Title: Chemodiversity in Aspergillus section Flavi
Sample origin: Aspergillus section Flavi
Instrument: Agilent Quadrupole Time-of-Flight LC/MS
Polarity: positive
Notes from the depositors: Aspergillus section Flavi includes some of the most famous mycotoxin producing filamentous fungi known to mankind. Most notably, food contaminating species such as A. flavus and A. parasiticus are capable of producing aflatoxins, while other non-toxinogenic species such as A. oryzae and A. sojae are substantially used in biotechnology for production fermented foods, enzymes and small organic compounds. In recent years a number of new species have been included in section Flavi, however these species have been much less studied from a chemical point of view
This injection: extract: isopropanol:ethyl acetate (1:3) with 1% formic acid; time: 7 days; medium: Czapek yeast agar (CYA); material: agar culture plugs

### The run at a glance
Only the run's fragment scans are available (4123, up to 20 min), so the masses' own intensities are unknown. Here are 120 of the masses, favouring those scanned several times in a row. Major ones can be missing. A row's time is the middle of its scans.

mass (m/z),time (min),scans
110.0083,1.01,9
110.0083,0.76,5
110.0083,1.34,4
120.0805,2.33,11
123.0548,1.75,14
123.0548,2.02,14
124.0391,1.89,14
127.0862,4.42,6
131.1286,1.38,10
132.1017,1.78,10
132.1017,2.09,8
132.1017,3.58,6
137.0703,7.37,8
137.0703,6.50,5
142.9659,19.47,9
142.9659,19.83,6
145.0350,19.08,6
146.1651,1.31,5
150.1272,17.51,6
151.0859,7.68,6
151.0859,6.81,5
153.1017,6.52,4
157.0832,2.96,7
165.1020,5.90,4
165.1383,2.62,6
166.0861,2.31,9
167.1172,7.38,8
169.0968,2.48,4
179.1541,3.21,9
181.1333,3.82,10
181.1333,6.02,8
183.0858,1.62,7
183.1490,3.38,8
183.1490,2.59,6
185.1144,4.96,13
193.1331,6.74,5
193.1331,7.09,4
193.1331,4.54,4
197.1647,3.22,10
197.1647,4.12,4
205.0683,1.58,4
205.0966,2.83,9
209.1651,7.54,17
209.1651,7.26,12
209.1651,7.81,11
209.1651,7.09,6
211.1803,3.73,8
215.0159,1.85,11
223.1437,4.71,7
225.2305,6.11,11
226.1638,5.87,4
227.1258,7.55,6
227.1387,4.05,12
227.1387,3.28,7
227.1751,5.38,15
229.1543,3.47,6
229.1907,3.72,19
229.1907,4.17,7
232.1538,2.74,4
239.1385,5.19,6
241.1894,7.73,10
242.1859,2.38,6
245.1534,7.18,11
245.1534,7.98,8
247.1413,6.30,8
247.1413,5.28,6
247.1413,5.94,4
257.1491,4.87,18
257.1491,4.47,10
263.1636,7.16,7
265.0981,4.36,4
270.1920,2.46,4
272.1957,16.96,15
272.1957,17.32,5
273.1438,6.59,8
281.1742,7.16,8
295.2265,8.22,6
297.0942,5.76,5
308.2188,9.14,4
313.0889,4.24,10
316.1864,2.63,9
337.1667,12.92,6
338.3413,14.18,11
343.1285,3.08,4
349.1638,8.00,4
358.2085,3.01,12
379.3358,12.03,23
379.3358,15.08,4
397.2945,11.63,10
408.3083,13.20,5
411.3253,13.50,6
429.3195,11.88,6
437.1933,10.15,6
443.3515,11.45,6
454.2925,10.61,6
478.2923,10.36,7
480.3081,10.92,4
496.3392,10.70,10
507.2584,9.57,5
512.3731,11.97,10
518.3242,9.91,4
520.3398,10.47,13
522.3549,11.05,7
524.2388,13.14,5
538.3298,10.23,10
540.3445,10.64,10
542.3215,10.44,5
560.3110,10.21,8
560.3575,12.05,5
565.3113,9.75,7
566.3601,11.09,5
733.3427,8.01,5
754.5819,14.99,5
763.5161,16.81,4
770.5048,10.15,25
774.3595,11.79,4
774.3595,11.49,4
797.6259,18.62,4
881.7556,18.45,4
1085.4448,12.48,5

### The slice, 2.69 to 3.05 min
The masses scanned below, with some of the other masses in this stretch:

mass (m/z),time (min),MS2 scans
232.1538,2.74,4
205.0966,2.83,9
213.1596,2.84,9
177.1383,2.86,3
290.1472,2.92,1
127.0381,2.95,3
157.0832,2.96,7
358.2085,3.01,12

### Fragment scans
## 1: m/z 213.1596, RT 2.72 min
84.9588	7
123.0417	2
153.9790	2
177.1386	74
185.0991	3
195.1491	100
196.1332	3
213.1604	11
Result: Tentative composition C11H21N2O2+. Estimated probability 0.88.

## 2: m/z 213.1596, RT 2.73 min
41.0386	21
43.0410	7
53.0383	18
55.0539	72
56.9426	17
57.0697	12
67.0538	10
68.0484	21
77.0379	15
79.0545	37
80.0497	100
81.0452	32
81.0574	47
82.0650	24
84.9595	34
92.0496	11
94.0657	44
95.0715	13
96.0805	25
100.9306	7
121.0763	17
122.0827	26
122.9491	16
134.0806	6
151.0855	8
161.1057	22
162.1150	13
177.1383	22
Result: C11H21N2O2+; most likely C11H20N2O2 as [M+H]+. No structure assigned. Estimated probability 0.95.

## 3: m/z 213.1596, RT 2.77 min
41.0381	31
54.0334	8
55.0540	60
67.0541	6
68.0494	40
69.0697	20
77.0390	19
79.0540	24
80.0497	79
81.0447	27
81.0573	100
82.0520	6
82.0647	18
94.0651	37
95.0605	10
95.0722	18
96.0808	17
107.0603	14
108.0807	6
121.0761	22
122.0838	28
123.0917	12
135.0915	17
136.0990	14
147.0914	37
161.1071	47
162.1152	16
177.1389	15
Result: C11H21N2O2+; most likely C11H20N2O2 as [M+H]+. No structure assigned. Estimated probability 0.98.

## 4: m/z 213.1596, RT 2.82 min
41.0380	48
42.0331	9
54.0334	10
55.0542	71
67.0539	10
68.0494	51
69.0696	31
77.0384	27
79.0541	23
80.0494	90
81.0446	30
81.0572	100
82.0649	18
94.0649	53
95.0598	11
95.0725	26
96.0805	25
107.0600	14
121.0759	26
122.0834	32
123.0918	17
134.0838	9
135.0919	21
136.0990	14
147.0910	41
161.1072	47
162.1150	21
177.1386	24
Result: C11H21N2O2+; most likely C11H20N2O2 as [M+H]+. No structure assigned. Estimated probability 0.98.

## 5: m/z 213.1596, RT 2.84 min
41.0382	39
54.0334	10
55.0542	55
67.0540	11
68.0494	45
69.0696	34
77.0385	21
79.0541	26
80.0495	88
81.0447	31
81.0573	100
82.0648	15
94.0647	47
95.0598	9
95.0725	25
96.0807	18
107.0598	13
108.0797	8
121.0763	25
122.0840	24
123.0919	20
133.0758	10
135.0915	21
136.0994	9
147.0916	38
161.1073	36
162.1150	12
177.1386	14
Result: C11H21N2O2+; most likely C11H20N2O2 as [M+H]+. No structure assigned. Estimated probability 0.98.

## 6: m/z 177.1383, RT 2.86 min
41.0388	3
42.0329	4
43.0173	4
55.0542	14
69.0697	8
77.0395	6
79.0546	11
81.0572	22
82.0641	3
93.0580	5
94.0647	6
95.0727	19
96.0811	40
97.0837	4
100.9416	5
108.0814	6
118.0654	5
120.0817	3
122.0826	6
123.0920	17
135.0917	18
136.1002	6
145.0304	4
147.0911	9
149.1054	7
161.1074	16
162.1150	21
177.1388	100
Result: Ion formula C11H17N2+; adduct and structure open. Estimated probability 0.94.

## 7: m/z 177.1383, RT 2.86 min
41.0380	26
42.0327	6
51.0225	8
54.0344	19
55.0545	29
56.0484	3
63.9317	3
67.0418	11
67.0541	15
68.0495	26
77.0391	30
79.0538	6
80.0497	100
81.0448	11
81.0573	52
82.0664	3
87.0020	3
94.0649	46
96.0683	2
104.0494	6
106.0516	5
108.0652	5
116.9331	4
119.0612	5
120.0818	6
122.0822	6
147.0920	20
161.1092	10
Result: C11H17N2+; most likely C11H16N2 as [M+H]+. No structure assigned. Estimated probability 0.73.

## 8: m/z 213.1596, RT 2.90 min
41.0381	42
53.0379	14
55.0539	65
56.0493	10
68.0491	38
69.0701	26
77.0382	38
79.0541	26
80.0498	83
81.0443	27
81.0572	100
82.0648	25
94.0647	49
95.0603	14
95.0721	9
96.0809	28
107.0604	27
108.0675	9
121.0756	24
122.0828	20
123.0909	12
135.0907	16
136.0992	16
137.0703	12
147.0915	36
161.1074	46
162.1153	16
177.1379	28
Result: C11H21N2O2+; most likely C11H20N2O2 as [M+H]+. No structure assigned. Estimated probability 0.98.

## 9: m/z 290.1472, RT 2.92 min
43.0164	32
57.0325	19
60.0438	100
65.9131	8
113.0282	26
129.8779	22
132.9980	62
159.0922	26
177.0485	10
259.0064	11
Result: C13H21N3NaO3+; most likely C13H21N3O3 as [M+Na]+. No structure assigned. Estimated probability 0.87. Likely class: Carboxylic acids and derivatives. This ion alone may not settle the call.

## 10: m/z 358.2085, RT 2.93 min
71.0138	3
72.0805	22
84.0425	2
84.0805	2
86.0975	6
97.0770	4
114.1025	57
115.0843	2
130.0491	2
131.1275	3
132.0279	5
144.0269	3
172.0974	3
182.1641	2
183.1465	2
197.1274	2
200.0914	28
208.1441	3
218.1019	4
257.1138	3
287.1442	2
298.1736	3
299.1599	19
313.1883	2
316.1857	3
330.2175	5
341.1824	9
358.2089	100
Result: Formula C15H27N5O5, ion [M+H]+. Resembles 3-[[(2S)-1-(4-carbamimidamidobutylamino)-4-methyl-1-oxopentan-2-yl]carbamoyl]oxirane-2-carboxylic acid (CC(C)CC(NC(=O)C1OC1C(=O)O)C(=O)NCCCCN=C(N)N) but not peak for peak; possibly an isomer. (Epoxides)

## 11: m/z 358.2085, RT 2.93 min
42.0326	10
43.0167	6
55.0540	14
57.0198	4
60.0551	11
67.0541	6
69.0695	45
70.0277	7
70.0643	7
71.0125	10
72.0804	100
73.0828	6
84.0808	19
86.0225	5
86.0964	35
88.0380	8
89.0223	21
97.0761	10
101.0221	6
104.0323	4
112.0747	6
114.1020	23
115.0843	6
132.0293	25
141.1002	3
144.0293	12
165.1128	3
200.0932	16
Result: Neutral formula C15H27N5O5 ([M+H]+); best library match 3-[[(2S)-1-(4-carbamimidamidobutylamino)-4-methyl-1-oxopentan-2-yl]carbamoyl]oxirane-2-carboxylic acid, SMILES CC(C)CC(NC(=O)C1OC1C(=O)O)C(=O)NCCCCN=C(N)N. Stereochemistry is not determined.

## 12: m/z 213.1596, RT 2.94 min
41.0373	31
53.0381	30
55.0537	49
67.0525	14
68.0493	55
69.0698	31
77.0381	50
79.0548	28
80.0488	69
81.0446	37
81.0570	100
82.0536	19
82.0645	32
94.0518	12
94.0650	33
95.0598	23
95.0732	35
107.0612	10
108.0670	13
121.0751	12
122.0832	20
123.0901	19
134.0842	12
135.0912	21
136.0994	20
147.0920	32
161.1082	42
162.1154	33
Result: C11H21N2O2+; most likely C11H20N2O2 as [M+H]+. No structure assigned. Estimated probability 0.97.

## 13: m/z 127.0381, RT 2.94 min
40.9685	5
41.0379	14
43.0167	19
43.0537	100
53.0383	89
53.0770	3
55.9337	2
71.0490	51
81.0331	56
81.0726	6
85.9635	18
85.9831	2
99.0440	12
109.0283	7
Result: Ion formula C6H7O3+; adduct and structure open. Estimated probability 1.00.

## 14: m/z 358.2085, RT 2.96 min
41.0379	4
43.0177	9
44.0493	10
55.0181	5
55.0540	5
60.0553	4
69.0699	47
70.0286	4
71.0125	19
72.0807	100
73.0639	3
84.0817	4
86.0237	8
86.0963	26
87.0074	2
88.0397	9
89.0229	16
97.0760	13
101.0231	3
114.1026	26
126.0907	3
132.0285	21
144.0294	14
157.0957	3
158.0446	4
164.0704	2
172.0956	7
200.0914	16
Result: Level 2: 3-[[(2S)-1-(4-carbamimidamidobutylamino)-4-methyl-1-oxopentan-2-yl]carbamoyl]oxirane-2-carboxylic acid | C15H27N5O5 | [M+H]+ | CC(C)CC(NC(=O)C1OC1C(=O)O)C(=O)NCCCCN=C(N)N A positional isomer or stereoisomer could give the same spectrum.

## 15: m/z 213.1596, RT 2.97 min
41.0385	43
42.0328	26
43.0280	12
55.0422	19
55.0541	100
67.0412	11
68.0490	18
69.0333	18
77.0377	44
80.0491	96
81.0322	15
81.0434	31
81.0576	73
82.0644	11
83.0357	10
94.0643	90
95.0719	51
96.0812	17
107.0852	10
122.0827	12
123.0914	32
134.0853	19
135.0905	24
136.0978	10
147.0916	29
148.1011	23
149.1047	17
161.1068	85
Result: C11H21N2O2+; most likely C11H20N2O2 as [M+H]+. No structure assigned. Estimated probability 0.95.

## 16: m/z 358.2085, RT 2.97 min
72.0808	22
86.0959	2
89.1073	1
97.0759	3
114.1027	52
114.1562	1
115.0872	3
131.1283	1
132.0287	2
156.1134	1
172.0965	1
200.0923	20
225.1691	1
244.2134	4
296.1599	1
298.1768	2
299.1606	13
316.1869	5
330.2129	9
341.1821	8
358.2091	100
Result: Neutral formula C15H27N5O5 ([M+H]+); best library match 3-[[(2S)-1-(4-carbamimidamidobutylamino)-4-methyl-1-oxopentan-2-yl]carbamoyl]oxirane-2-carboxylic acid, SMILES C(CCNC(=O)C(CC(C)C)NC(=O)C1OC1C(=O)O)CN=C(N)N. Isomers are not excluded. Compound class: Organoheterocyclic compounds / Epoxides.

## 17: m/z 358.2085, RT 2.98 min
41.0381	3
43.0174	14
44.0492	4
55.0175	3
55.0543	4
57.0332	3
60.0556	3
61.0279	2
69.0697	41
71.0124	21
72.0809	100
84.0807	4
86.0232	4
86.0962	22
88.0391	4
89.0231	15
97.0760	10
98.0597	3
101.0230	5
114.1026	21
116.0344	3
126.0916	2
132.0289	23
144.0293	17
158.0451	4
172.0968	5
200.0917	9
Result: [M+H]+, C15H27N5O5, C(=O)(NCCCCN=C(N)N)C(CC(C)C)NC(=O)C1OC1C(=O)O, 3-[[(2S)-1-(4-carbamimidamidobutylamino)-4-methyl-1-oxopentan-2-yl]carbamoyl]oxirane-2-carboxylic acid [level 2] Stereochemistry is not determined. Class: Epoxides.

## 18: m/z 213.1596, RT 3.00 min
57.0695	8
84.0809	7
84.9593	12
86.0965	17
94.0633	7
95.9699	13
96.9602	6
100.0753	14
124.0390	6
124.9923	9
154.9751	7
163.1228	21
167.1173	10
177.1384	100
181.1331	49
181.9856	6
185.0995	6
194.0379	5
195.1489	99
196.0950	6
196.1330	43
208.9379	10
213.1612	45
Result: Ion formula C11H21N2O2+; adduct and structure open. Estimated probability 0.98.

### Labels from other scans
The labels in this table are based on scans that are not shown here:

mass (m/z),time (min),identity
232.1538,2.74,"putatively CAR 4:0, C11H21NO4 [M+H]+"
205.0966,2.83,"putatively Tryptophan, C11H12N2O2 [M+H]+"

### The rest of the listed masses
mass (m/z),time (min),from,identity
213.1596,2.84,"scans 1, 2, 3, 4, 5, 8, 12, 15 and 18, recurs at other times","probably C11H20N2O2 [M+H]+ (perhaps background, or a peak's tail)"
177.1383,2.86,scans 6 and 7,probably C11H16N2 [M+H]+
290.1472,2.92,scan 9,probably C13H21N3O3 [M+Na]+
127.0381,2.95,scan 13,C6H7O3+
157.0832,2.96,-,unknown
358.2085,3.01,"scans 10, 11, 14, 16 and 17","putatively 3-[[(2S)-1-(4-carbamimidamidobutylamino)-4-methyl-1-oxopentan-2-yl]carbamoyl]oxirane-2-carboxylic acid or an isomer, C15H27N5O5 [M+H]+, usually a lab contaminant"